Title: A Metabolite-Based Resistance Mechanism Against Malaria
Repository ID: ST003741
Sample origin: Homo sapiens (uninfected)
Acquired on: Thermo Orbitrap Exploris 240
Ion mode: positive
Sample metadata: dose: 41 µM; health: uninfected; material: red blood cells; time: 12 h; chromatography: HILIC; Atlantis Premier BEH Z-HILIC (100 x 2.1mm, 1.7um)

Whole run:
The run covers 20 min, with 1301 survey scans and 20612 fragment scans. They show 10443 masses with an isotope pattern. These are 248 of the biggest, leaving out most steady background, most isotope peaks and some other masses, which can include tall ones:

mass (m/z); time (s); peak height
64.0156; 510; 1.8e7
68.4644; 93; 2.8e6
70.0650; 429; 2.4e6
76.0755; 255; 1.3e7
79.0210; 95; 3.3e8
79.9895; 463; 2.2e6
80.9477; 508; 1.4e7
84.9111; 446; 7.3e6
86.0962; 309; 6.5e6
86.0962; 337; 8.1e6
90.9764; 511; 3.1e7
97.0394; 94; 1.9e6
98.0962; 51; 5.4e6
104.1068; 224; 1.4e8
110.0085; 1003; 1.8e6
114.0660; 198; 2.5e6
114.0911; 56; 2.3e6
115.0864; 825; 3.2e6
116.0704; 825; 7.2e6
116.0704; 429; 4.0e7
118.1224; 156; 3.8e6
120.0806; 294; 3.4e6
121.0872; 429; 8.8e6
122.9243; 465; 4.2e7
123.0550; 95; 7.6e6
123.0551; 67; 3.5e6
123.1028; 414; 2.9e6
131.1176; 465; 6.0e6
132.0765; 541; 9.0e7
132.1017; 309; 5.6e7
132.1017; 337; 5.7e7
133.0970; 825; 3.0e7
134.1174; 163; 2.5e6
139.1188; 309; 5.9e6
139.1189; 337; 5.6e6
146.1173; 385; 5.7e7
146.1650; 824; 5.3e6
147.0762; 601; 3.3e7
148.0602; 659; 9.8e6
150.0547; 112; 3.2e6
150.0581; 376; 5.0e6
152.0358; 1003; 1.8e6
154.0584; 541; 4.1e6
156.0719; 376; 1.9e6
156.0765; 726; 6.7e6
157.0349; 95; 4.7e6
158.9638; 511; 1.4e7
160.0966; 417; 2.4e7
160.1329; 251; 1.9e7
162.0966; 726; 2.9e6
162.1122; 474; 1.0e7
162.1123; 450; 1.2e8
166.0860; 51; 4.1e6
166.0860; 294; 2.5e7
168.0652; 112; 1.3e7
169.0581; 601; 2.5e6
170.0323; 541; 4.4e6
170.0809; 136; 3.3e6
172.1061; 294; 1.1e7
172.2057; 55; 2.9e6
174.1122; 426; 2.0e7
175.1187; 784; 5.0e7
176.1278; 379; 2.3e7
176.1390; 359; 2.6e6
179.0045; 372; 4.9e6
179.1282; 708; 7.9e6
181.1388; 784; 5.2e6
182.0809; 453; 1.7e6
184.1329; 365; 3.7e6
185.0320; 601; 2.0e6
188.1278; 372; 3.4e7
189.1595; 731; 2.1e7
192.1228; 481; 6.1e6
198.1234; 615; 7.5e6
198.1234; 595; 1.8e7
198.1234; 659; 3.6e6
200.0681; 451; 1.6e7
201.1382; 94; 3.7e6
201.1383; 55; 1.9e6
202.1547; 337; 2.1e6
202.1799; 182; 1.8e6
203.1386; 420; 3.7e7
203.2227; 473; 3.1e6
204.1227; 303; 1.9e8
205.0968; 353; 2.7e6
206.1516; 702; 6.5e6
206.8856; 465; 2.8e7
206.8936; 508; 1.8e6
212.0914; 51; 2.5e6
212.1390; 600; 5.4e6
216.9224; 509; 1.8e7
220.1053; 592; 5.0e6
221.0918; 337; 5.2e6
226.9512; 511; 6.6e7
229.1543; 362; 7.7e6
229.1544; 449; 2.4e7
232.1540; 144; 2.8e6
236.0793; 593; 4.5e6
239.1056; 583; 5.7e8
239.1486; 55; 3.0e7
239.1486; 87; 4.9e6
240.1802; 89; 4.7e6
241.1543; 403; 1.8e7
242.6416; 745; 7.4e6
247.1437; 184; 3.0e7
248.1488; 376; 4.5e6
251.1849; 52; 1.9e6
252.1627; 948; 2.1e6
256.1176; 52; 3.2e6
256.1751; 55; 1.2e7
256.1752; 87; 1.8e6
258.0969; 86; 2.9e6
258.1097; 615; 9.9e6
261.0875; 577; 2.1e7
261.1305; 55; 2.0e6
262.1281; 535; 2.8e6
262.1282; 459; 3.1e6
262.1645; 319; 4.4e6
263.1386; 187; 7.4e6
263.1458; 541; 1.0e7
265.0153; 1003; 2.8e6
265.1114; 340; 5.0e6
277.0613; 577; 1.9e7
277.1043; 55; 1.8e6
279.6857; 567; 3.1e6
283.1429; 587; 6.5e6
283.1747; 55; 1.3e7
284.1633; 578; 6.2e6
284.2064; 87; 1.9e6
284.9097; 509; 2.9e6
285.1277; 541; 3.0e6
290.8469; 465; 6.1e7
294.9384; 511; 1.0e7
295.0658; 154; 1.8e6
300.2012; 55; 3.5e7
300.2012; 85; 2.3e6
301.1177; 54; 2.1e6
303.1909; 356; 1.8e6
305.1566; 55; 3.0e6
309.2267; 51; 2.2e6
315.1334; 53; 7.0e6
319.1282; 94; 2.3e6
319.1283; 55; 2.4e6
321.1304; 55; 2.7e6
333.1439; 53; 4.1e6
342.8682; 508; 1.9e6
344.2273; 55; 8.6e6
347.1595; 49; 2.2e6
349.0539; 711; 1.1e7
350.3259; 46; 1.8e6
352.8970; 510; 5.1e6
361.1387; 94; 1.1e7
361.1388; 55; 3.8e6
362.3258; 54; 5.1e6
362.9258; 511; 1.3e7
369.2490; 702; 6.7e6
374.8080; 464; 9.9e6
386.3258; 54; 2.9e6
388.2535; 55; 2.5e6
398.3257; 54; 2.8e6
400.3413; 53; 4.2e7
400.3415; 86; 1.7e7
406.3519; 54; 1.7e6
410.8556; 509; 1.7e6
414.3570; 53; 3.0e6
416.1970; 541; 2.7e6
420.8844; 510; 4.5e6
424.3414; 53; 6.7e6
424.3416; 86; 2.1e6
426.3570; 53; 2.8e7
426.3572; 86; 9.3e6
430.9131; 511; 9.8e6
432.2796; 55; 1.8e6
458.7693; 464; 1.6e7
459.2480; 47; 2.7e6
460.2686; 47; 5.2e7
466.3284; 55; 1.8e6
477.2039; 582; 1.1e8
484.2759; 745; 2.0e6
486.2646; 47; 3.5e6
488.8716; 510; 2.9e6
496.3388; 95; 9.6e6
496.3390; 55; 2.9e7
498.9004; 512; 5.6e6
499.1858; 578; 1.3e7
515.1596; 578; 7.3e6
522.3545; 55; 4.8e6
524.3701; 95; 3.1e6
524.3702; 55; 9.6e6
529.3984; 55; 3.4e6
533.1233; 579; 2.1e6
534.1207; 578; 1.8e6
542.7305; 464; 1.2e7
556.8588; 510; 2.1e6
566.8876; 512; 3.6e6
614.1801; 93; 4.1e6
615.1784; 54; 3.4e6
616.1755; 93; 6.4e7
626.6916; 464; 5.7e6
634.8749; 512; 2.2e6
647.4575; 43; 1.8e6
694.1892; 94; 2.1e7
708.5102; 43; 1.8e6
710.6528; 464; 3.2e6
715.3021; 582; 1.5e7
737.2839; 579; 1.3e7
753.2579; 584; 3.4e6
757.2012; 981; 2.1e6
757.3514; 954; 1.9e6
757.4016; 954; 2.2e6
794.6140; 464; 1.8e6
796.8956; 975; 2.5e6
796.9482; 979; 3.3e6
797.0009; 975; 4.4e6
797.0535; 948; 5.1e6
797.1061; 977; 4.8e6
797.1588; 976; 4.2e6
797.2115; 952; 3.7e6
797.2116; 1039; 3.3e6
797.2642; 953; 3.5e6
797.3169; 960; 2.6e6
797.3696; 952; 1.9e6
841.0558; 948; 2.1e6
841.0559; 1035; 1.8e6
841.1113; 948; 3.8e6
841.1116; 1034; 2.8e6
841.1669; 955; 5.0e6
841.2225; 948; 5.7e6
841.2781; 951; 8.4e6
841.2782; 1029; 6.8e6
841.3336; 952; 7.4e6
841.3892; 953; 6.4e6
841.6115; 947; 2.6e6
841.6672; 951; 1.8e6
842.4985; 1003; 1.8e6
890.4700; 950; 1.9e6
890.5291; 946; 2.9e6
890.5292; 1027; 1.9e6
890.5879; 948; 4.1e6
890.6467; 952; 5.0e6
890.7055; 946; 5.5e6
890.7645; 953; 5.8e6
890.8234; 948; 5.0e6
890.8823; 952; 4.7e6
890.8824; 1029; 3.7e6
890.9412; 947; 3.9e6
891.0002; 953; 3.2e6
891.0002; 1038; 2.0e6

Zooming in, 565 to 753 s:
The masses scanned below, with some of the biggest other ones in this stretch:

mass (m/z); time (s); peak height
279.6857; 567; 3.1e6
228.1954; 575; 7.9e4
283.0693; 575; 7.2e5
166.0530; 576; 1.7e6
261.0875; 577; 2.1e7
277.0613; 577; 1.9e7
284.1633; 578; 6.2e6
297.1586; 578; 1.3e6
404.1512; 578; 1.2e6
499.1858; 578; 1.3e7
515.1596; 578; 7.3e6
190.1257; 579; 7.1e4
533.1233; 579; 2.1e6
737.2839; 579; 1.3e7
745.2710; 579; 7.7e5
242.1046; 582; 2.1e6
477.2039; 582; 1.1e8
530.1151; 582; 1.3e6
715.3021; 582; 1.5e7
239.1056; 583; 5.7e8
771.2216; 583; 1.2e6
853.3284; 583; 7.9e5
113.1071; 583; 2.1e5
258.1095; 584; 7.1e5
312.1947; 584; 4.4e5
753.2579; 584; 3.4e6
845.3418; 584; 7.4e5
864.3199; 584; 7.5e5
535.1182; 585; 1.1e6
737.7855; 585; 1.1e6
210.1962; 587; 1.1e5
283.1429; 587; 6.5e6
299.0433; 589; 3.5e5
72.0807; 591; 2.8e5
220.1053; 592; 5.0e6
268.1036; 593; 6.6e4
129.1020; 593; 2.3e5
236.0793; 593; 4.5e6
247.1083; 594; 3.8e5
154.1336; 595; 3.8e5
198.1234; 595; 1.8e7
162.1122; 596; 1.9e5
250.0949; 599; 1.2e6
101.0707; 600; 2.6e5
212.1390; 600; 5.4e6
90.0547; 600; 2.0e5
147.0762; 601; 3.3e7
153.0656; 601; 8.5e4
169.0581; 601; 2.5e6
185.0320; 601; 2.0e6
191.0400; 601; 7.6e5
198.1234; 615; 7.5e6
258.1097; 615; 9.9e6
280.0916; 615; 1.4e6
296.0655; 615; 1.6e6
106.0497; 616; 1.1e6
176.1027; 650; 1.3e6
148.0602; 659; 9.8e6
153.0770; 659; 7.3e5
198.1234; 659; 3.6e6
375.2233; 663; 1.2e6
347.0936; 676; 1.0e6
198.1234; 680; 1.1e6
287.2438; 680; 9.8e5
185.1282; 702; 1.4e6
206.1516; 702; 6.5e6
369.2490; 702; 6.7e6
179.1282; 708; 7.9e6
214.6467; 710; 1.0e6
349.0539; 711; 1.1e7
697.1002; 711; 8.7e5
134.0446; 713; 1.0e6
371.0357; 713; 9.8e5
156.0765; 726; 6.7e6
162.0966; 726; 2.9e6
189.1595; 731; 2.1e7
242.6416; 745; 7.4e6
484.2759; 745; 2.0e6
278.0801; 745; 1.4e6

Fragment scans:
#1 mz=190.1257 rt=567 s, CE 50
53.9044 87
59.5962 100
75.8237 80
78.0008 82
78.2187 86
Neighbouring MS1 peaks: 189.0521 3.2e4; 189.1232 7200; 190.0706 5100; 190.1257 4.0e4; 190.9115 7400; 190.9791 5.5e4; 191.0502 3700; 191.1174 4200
Ion formula C9H20NOS+; adduct and structure open. This scan alone may not settle the call. Much of the strong signal is not assigned to this ion.

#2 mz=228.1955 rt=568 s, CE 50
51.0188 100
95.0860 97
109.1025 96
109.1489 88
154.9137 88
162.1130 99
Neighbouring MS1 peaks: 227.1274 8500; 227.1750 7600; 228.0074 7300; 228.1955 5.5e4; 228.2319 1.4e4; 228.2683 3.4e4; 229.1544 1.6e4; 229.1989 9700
Ion formula probably C13H26NO2+. Much of the strong signal is not assigned to this ion. The spectrum may be mixed.

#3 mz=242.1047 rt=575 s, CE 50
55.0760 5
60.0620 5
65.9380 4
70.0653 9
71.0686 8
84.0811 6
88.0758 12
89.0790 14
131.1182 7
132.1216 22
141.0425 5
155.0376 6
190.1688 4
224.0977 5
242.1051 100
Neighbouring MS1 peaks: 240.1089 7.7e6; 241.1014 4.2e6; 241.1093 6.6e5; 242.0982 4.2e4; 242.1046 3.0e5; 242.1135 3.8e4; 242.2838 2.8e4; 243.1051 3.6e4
By mass alone: 88.0758 C4H10NO+, 84.0811 C5H10N+, 70.0653 C4H8N+. Possible markers: 84.0811 (lysine or pipecolate immonium), 70.0653 (proline immonium).

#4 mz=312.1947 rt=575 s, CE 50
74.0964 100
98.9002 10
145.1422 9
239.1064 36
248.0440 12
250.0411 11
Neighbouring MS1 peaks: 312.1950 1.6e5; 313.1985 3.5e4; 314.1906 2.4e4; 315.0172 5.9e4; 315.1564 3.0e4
Ion formula probably C20H26NO2+. This scan alone may not settle the call.
Candidates for C20H25NO2 [M+H]+, with the chance of each: 4-(diethylamino)-2,2-diphenylbutanoic acid, CCN(CC)CCC(C(=O)O)(c1ccccc1)c1ccccc1 (0.12); something else (0.88)
Fragment ions: 239.1064 = C16H15O2+ (loss of C4H11N); 74.0964 = C4H12N+

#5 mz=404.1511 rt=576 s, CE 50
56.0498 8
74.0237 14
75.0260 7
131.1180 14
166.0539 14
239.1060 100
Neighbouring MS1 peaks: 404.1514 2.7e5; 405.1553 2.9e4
By mass alone: 131.1180 C6H15N2O+, 74.0237 C2H4NO2+, 56.0498 C3H6N+.

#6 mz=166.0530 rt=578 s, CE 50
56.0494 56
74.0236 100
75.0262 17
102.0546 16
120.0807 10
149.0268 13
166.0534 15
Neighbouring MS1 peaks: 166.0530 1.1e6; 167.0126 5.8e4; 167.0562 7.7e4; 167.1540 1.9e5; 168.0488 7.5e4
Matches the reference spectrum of Methionine sulfoxide. Formula C5H11NO3S, ion [M+H]+, structure CS(=O)CCC(N)C(=O)O.
Fragment ions: 166.0534 = C5H12NO3S+ (precursor); 149.0268 = C5H9O3S+ (loss of NH3); 102.0546 = C4H8NO2+ (piece *CCC(N)C(=O)O); 74.0236 = C2H4NO2+ (loss of C3H8OS); 56.0494 = C3H6N+

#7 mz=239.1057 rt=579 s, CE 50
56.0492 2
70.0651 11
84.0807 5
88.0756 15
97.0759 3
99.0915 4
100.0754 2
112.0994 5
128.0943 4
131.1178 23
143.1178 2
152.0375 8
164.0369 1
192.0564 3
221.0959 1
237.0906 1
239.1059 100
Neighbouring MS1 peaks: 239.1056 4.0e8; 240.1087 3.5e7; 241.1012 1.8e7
Neutral formula C8H18N2O4S ([M+H]+); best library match 4-(2-Hydroxyethyl)-1-piperazineethanesulfonic acid, SMILES O=S(=O)([O-])CCN1CC[NH+](CCO)CC1. No standard was run, so an isomer is possible.
Fragment ions: 239.1059 = C8H19N2O4S+ (precursor); 221.0959 = C8H17N2O3S+ (loss of H2O); 164.0369 = C5H10NO3S+ (loss of C3H9NO); 152.0375 = C4H10NO3S+ (loss of C4H9NO); 143.1178 = C7H15N2O+ (loss of CH4O3S); 131.1178 = C6H15N2O+; 100.0754 = C5H10NO+; 99.0915 = C5H11N2+; 97.0759 = C5H9N2+; 88.0756 = C4H10NO+; 84.0807 = C5H10N+; 70.0651 = C4H8N+

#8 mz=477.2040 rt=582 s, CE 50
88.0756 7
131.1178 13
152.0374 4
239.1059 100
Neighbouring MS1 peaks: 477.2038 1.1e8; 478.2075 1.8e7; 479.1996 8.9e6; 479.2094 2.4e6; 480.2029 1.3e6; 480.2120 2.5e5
Appears at about the same time as scan 7, and the two masses fit one molecule, C8H18N2O4S, as [M+H]+ there and [2M+H]+ here. The ion is then C16H37N4O8S2+.
Fragment ions: 152.0374 = C4H10NO3S+; 131.1178 = C6H15N2O+; 88.0756 = C4H10NO+

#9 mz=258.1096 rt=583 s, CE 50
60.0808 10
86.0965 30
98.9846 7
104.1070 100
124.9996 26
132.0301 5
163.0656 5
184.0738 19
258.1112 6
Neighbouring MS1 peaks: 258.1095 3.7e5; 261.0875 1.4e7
[M+H]+, C8H20NO6P, C(OP(=O)([O-])OCC[N+](C)(C)C)C(O)CO, Glycero-3-phosphocholine [level 2].
Fragment ions: 258.1112 = C8H21NO6P+ (precursor); 184.0738 = C5H15NO4P+ (loss of C3H6O2); 124.9996 = C2H6O4P+; 104.1070 = C5H14NO+; 98.9846 = H4O4P+; 86.0965 = C5H12N+; 60.0808 = C3H10N+

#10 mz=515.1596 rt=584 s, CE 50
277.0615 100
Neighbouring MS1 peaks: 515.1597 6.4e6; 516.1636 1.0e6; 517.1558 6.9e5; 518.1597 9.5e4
Ion formula C16H36KN4O8S2+; adduct and structure open. Another ion of the same compound would help confirm this.

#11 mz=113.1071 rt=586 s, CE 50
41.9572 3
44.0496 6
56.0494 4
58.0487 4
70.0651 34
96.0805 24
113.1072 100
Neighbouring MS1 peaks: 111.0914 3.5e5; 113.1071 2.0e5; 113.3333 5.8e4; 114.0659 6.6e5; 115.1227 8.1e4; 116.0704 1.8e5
Ion formula C6H13N2+; adduct and structure open.
Fragment ions: 113.1072 = C6H13N2+ (precursor); 96.0805 = C6H10N+ (loss of NH3); 70.0651 = C4H8N+ (loss of C2H5N); 56.0494 = C3H6N+ (loss of C3H7N); 44.0496 = C2H6N+ (loss of C4H7N)

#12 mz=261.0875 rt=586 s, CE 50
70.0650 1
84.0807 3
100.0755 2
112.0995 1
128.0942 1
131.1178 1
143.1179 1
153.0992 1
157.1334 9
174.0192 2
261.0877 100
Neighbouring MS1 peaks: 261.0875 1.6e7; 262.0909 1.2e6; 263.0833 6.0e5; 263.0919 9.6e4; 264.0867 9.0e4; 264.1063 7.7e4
[M+Na]+ of C8H18N2O4S: 4-(2-Hydroxyethyl)-1-piperazineethanesulfonic acid, O=S(=O)(O)CCN1CCN(CCO)CC1.
Candidates for C8H18N2O4S [M+Na]+, with the chance of each: 4-(2-Hydroxyethyl)-1-piperazineethanesulfonic acid, O=S(=O)(O)CCN1CCN(CCO)CC1 (0.98); something else (0.02)
Fragment ions: 261.0877 = C8H18N2NaO4S+ (precursor); 174.0192 = C4H9NNaO3S+ (loss of C4H9NO); 157.1334 = C8H17N2O+ (piece *CCN1CCN(CCO)CC1); 153.0992 = C6H14N2NaO+; 143.1179 = C7H15N2O+ (piece *CN1CCN(CCO)CC1); 131.1178 = C6H15N2O+ (piece *N1CCN(CCO)CC1); 100.0755 = C5H10NO+; 84.0807 = C5H10N+; 70.0650 = C4H8N+

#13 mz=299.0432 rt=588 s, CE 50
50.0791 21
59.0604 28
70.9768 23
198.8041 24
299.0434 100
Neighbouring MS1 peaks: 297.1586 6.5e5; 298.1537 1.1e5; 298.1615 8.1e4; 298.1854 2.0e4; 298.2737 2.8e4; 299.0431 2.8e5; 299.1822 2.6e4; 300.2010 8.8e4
Ion formula C8H17KN2NaO4S+; adduct and structure open. Another ion of the same compound would help confirm this.
Fragment ions: 299.0434 = C8H17KN2NaO4S+ (precursor); 59.0604 = C2H7N2+

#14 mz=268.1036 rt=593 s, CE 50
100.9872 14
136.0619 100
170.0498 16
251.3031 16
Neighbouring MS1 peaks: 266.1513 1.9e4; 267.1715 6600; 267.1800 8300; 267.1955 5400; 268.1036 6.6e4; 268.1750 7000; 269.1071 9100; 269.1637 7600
Ion formula C10H14N5O4+; adduct and structure open.
Candidates for C10H13N5O4 [M+H]+, with the chance of each: 2-(hydroxymethyl)-5-(2-imino-1H-purin-9-yl)oxolane-3,4-diol, N=c1nc2c(c[nH]1)ncn2C1OC(CO)C(O)C1O (0.15); Adenosine, Nc1ncnc2c1ncn2C1OC(CO)C(O)C1O (0.05); 2-(6-aminopurin-9-yl)oxane-3,4,5-triol, Nc1ncnc2c1ncn2C1OCC(O)C(O)C1O (0.04); Nc1nncc2c1ncn2C1OC(CO)C(O)C1O (0.04); something else (0.72)
Fragment ions: 136.0619 = C5H6N5+; 100.9872 = C3HO4+

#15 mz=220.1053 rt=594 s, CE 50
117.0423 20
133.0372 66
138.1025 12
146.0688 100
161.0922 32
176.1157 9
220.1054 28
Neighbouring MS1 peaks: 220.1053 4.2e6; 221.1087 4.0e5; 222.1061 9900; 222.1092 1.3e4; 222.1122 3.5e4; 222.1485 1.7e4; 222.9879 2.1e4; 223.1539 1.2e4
Tentatively Hercynine, C[N+](C)(C)C(Cc1cnc[nH]1)C(=O)[O-] (C9H15N3O2, [M+Na]+).
Candidates for C9H15N3O2 [M+Na]+, with the chance of each: Hercynine, C[N+](C)(C)C(Cc1cnc[nH]1)C(=O)[O-] (0.58); something else (0.42)
Fragment ions: 220.1054 = C9H15N3NaO2+ (precursor); 176.1157 = C8H15N3Na+ (loss of CO2); 146.0688 = C6H9N3Na+ (loss of C3H6O2); 138.1025 = C7H12N3+ (loss of C2H3NaO2); 133.0372 = C5H6N2NaO+ (loss of C4H9NO); 117.0423 = C5H6N2Na+

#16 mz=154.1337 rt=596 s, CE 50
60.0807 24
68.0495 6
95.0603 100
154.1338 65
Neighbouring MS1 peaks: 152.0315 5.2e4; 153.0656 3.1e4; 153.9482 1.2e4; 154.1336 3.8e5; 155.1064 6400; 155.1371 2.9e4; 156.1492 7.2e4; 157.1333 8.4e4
Ion formula C8H16N3+; adduct and structure open. Possibly formed in the source.
Fragment ions: 154.1338 = C8H16N3+ (precursor); 95.0603 = C5H7N2+ (loss of C3H9N); 68.0495 = C4H6N+ (loss of C4H10N2); 60.0807 = C3H10N+ (loss of C5H6N2)

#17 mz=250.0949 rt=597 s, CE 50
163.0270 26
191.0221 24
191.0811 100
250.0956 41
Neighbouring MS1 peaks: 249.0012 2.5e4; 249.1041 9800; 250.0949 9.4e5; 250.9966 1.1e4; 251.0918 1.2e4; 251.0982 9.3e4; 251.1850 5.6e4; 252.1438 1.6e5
Ion formula C10H17KN3O2+; adduct and structure open. Another ion of the same compound would help confirm this.
Fragment ions: 250.0956 = C10H17KN3O2+ (precursor); 191.0221 = C7H8KN2O2+ (loss of C3H9N); 163.0270 = C6H8KN2O+ (loss of C4H9NO)

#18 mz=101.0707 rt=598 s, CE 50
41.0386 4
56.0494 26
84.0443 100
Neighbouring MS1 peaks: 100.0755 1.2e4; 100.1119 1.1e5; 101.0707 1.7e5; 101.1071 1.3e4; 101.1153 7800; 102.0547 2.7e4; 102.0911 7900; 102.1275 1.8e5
Ion formula C4H9N2O+; adduct and structure open.
Fragment ions: 84.0443 = C4H6NO+ (loss of NH3); 56.0494 = C3H6N+ (loss of CH3NO); 41.0386 = C3H5+ (loss of CH4N2O)

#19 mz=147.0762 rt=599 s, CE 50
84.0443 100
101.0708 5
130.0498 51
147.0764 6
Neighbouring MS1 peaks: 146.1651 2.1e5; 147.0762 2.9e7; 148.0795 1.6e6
Putatively Glutamine (C5H10N2O3, [M+H]+): N=C(O)CCC(N)C(=O)O A positional isomer or stereoisomer could give the same spectrum.
Fragment ions: 147.0764 = C5H11N2O3+ (precursor); 130.0498 = C5H8NO3+ (loss of NH3); 101.0708 = C4H9N2O+ (loss of CH2O2); 84.0443 = C4H6NO+ (loss of CH5NO2)

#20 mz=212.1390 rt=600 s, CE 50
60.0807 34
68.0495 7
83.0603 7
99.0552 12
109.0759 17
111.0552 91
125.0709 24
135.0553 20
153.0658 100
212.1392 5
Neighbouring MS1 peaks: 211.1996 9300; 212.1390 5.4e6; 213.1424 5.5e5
Ion formula C10H18N3O2+; adduct and structure open.
Fragment ions: 212.1392 = C10H18N3O2+ (precursor); 153.0658 = C7H9N2O2+ (loss of C3H9N); 135.0553 = C7H7N2O+; 125.0709 = C6H9N2O+ (loss of C4H9NO); 111.0552 = C5H7N2O+; 109.0759 = C6H9N2+; 99.0552 = C4H7N2O+; 83.0603 = C4H7N2+; 68.0495 = C4H6N+; 60.0807 = C3H10N+

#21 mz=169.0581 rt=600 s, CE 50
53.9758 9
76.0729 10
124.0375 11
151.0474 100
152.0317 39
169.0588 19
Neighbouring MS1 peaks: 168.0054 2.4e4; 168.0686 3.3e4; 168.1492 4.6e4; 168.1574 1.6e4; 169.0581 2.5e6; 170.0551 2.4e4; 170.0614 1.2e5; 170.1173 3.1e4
Elutes with scan 19, and the two masses fit one molecule, C5H10N2O3, as [M+H]+ there and [M+Na]+ here. [M+Na]+ of C5H10N2O3: Glutamine, NC(=O)CCC(N)C(=O)O.
Candidates for C5H10N2O3 [M+Na]+, with the chance of each: Glutamine, NC(=O)CCC(N)C(=O)O (0.93); something else (0.07)
Fragment ions: 169.0588 = C5H10N2NaO3+ (precursor); 152.0317 = C5H7NNaO3+ (loss of NH3); 151.0474 = C5H8N2NaO2+ (loss of H2O); 124.0375 = C4H7NNaO2+ (loss of CH3NO)

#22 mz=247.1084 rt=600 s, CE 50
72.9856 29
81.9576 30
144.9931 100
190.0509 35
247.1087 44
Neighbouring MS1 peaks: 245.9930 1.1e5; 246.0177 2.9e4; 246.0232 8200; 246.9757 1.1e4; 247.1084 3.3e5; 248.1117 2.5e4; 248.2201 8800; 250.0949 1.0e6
Ion formula C8H20N2NaO3S+; adduct and structure open. Likely class: Organic sulfonic acids and derivatives. Another ion of the same compound would help confirm this.
Fragment ions: 247.1087 = C8H20N2NaO3S+ (precursor); 190.0509 = C5H13NNaO3S+ (loss of C3H7N); 144.9931 = C3H6NaO3S+

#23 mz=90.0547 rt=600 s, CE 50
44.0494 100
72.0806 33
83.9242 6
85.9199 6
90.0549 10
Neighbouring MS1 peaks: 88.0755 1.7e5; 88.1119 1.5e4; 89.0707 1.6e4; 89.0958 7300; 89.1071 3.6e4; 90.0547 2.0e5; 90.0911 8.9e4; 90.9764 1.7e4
Ion formula C3H8NO2+; adduct and structure open. Possibly formed in the source.
Fragment ions: 90.0549 = C3H8NO2+ (precursor); 44.0494 = C2H6N+ (loss of CH2O2)

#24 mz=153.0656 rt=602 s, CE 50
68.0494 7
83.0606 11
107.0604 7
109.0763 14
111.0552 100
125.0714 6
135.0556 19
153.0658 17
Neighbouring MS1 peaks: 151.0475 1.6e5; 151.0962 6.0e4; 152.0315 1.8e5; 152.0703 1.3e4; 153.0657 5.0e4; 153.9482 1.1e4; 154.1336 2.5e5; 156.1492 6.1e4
Comes out with scan 20, whose fragments include this mass, so it may be a piece formed before the scan. From this scan alone: Ion formula C7H9N2O2+; adduct and structure open.
Fragment ions: 153.0658 = C7H9N2O2+ (precursor); 135.0556 = C7H7N2O+ (loss of H2O); 125.0714 = C6H9N2O+ (loss of CO); 111.0552 = C5H7N2O+ (loss of C2H2O); 109.0763 = C6H9N2+ (loss of CO2); 107.0604 = C6H7N2+ (loss of CH2O2); 83.0606 = C4H7N2+ (loss of C3H2O2); 68.0494 = C4H6N+ (loss of C3H3NO2)

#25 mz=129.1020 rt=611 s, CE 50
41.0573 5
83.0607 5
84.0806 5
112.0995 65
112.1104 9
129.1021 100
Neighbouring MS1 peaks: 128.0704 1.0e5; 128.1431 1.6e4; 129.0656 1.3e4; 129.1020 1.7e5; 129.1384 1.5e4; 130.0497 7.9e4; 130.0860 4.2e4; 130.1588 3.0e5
Ion formula C6H13N2O+; adduct and structure open.
Candidates for C6H12N2O [M+H]+, with the chance of each: 1-oxido-4-aza-1-azoniabicyclo[2.2.2]octane, [O-][N+]12CCN(CC1)CC2 (0.22); 6-hydroxy-1,6-diazabicyclo[3.2.1]octane, ON1CN2CCCC1C2 (0.04); something else (0.74)
Fragment ions: 129.1021 = C6H13N2O+ (precursor); 84.0806 = C5H10N+ (loss of CH3NO); 83.0607 = C4H7N2+ (loss of C2H6O)

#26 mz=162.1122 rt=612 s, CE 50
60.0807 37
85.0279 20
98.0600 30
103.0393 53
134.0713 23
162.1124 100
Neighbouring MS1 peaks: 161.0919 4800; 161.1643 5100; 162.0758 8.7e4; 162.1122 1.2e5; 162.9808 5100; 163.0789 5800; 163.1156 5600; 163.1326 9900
Ion formula C7H16NO3+; adduct and structure open.
Fragment ions: 162.1124 = C7H16NO3+ (precursor); 103.0393 = C4H7O3+ (loss of C3H9N); 98.0600 = C5H8NO+; 85.0279 = C4H5O2+; 60.0807 = C3H10N+

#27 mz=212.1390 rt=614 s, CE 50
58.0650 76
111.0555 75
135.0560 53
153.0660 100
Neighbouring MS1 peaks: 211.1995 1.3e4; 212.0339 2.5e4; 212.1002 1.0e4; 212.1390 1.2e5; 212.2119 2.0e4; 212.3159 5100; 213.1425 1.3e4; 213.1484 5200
Ion formula C10H18N3O2+; adduct and structure open.
Fragment ions: 153.0660 = C7H9N2O2+ (loss of C3H9N); 135.0560 = C7H7N2O+; 111.0555 = C5H7N2O+; 58.0650 = C3H8N+

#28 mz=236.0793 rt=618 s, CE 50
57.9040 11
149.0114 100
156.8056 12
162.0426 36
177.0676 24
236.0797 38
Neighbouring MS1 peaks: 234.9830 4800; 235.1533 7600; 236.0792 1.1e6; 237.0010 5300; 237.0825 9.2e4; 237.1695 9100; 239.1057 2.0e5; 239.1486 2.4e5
This mass peaks at the same time as that of scan 15, and together they fit one molecule, C9H15N3O2, as [M+Na]+ there and [M+K]+ here. Tentatively Hercynine, C[N+](C)(C)C(Cc1cnc[nH]1)C(=O)[O-] (C9H15N3O2, [M+K]+). Another ion of the same compound would help confirm this.
Fragment ions: 236.0797 = C9H15KN3O2+ (precursor); 162.0426 = C6H9KN3+ (loss of C3H6O2); 149.0114 = C5H6KN2O+ (loss of C4H9NO)

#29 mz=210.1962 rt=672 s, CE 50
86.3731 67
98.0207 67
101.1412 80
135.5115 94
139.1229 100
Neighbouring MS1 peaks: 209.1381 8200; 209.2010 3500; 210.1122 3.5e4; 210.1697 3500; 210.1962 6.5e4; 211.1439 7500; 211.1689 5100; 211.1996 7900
Ion formula probably C12H24N3+. This scan alone may not settle the call. Much of the strong signal is not assigned to this ion.

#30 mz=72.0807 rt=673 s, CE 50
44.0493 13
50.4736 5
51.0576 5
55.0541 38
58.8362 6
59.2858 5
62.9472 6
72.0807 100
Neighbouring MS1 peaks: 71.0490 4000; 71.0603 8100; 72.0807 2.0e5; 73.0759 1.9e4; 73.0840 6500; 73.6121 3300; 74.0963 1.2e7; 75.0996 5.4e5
Likely formula C4H9N ([M+H]+, ion C4H10N+).
Candidates for C4H9N [M+H]+, with the chance of each: Pyrrolidine, C1CCNC1 (0.18); N-methylprop-1-en-2-amine, C=C(C)NC (0.04); but-1-en-2-amine, C=C(N)CC (0.03); something else (0.75)
Fragment ions: 72.0807 = C4H10N+ (precursor); 55.0541 = C4H7+ (loss of NH3); 44.0493 = C2H6N+ (loss of C2H4)

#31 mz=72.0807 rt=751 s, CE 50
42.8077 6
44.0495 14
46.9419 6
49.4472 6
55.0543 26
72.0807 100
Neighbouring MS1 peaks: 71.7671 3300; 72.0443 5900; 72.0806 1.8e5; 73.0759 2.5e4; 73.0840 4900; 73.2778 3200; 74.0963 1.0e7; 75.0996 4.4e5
Likely formula C4H9N ([M+H]+, ion C4H10N+).
Candidates for C4H9N [M+H]+, with the chance of each: Pyrrolidine, C1CCNC1 (0.18); something else (0.82)
Fragment ions: 72.0807 = C4H10N+ (precursor); 55.0543 = C4H7+ (loss of NH3); 44.0495 = C2H6N+ (loss of C2H4)

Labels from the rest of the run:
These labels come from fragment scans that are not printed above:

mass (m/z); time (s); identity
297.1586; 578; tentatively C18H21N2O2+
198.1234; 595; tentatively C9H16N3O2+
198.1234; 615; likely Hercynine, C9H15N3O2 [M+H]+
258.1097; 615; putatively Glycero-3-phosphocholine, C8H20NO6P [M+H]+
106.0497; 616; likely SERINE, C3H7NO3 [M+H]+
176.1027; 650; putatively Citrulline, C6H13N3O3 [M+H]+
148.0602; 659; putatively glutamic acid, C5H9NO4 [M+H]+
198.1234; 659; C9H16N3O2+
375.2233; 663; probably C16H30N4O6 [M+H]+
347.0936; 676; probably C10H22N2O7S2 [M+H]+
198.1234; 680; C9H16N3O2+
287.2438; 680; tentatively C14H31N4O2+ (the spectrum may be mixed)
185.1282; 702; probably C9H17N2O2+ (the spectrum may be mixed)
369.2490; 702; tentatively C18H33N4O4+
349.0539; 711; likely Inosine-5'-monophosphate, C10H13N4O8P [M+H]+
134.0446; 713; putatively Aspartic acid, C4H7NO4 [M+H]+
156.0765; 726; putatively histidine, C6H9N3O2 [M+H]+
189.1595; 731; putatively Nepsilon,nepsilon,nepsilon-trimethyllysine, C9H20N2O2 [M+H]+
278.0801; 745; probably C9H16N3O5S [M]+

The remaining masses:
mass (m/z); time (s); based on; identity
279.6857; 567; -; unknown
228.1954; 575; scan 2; tentatively C13H26NO2+ (the spectrum may be mixed)
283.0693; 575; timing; probably [M+2Na-H]+ of the molecule that gives 261.0875 (C8H18N2O4S), usually a lab contaminant
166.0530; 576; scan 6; putatively Methionine sulfoxide, C5H11NO3S [M+H]+
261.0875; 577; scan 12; 4-(2-Hydroxyethyl)-1-piperazineethanesulfonic acid, C8H18N2O4S [M+Na]+, usually a lab contaminant
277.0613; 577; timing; probably [M+K]+ of the molecule that gives 261.0875 (C8H18N2O4S), usually a lab contaminant
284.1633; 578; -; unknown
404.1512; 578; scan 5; unknown
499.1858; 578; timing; probably [2M+Na]+ of the molecule that gives 261.0875 (C8H18N2O4S), usually a lab contaminant
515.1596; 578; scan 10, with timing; probably [2M+K]+ of the molecule that gives 261.0875 (C8H18N2O4S), usually a lab contaminant
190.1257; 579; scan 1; probably C9H20NOS+ (the spectrum may be mixed)
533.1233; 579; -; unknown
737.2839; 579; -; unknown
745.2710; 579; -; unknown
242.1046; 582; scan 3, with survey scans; probably an isotope peak of 239.1056
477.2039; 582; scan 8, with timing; probably [2M+H]+ of the molecule that gives 239.1056 (C8H18N2O4S), usually a lab contaminant
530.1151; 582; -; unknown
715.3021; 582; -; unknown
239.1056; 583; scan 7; putatively 4-(2-Hydroxyethyl)-1-piperazineethanesulfonic acid, C8H18N2O4S [M+H]+, usually a lab contaminant
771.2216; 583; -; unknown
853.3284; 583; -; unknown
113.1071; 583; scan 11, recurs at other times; C6H13N2+ (perhaps background, or a peak's tail)
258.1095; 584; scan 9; putatively Glycero-3-phosphocholine, C8H20NO6P [M+H]+
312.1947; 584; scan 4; tentatively C20H26NO2+
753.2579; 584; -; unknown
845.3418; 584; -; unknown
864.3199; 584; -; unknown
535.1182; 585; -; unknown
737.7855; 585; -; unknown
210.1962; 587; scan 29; tentatively C12H24N3+ (the spectrum may be mixed)
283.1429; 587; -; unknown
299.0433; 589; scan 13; probably C8H17KN2NaO4S+
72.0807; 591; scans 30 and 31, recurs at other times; probably C4H9N [M+H]+ (perhaps background, or a peak's tail)
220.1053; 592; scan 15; tentatively Hercynine, C9H15N3O2 [M+Na]+
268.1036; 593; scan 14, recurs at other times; C10H14N5O4+ (perhaps background, or a peak's tail)
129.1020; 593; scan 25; C6H13N2O+
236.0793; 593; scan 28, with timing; probably [M+K]+ of the molecule that gives 220.1053 (tentatively Hercynine)
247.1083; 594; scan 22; probably C8H20N2NaO3S+
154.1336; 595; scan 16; C8H16N3+
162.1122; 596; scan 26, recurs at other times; C7H16NO3+ (perhaps background, or a peak's tail)
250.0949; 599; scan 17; probably C10H17KN3O2+
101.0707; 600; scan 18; C4H9N2O+
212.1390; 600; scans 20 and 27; C10H18N3O2+
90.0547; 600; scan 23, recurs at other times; C3H8NO2+ (perhaps background, or a peak's tail)
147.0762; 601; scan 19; putatively Glutamine, C5H10N2O3 [M+H]+
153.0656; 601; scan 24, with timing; C7H9N2O2+, probably an in-source fragment of the molecule that gives 212.1390 (C10H18N3O2+)
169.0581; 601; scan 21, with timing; probably [M+Na]+ of the molecule that gives 147.0762 (putatively Glutamine)
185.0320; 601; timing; probably [M+K]+ of the molecule that gives 147.0762 (putatively Glutamine)
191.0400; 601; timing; probably [M+2Na-H]+ of the molecule that gives 147.0762 (putatively Glutamine)
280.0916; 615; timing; probably [M+Na]+ of the molecule that gives 258.1097 (putatively Glycero-3-phosphocholine)
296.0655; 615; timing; probably [M+K]+ of the molecule that gives 258.1097 (putatively Glycero-3-phosphocholine)
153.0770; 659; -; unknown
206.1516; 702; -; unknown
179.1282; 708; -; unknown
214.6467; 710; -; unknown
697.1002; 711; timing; probably [2M+H]+ of the molecule that gives 349.0539 (likely Inosine-5'-monophosphate)
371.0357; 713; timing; probably [M+Na]+ of the molecule that gives 349.0539 (likely Inosine-5'-monophosphate)
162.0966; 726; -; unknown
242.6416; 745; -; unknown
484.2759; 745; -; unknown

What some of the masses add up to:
- At 577 s, 5 masses probably come from one molecule, 4-(2-Hydroxyethyl)-1-piperazineethanesulfonic acid (C8H18N2O4S), usually a lab contaminant: 261.0875 [M+Na]+, 277.0613 [M+K]+, 283.0693 [M+2Na-H]+, 499.1858 [2M+Na]+ and 515.1596 [2M+K]+.
- At 583 s, 2 masses probably come from one molecule, putatively 4-(2-Hydroxyethyl)-1-piperazineethanesulfonic acid (C8H18N2O4S), usually a lab contaminant: 239.1056 [M+H]+ and 477.2039 [2M+H]+.
- At 592 s, 2 masses probably come from one molecule, tentatively Hercynine (C9H15N3O2): 220.1053 [M+Na]+ and 236.0793 [M+K]+.
- At 601 s, 4 masses probably come from one molecule, putatively Glutamine (C5H10N2O3): 147.0762 [M+H]+, 169.0581 [M+Na]+, 185.0320 [M+K]+ and 191.0400 [M+2Na-H]+.
- At 615 s, 3 masses probably come from one molecule, putatively Glycero-3-phosphocholine (C8H20NO6P): 258.1097 [M+H]+, 280.0916 [M+Na]+ and 296.0655 [M+K]+.
- At 711 s, 3 masses probably come from one molecule, likely Inosine-5'-monophosphate (C10H13N4O8P): 349.0539 [M+H]+, 371.0357 [M+Na]+ and 697.1002 [2M+H]+.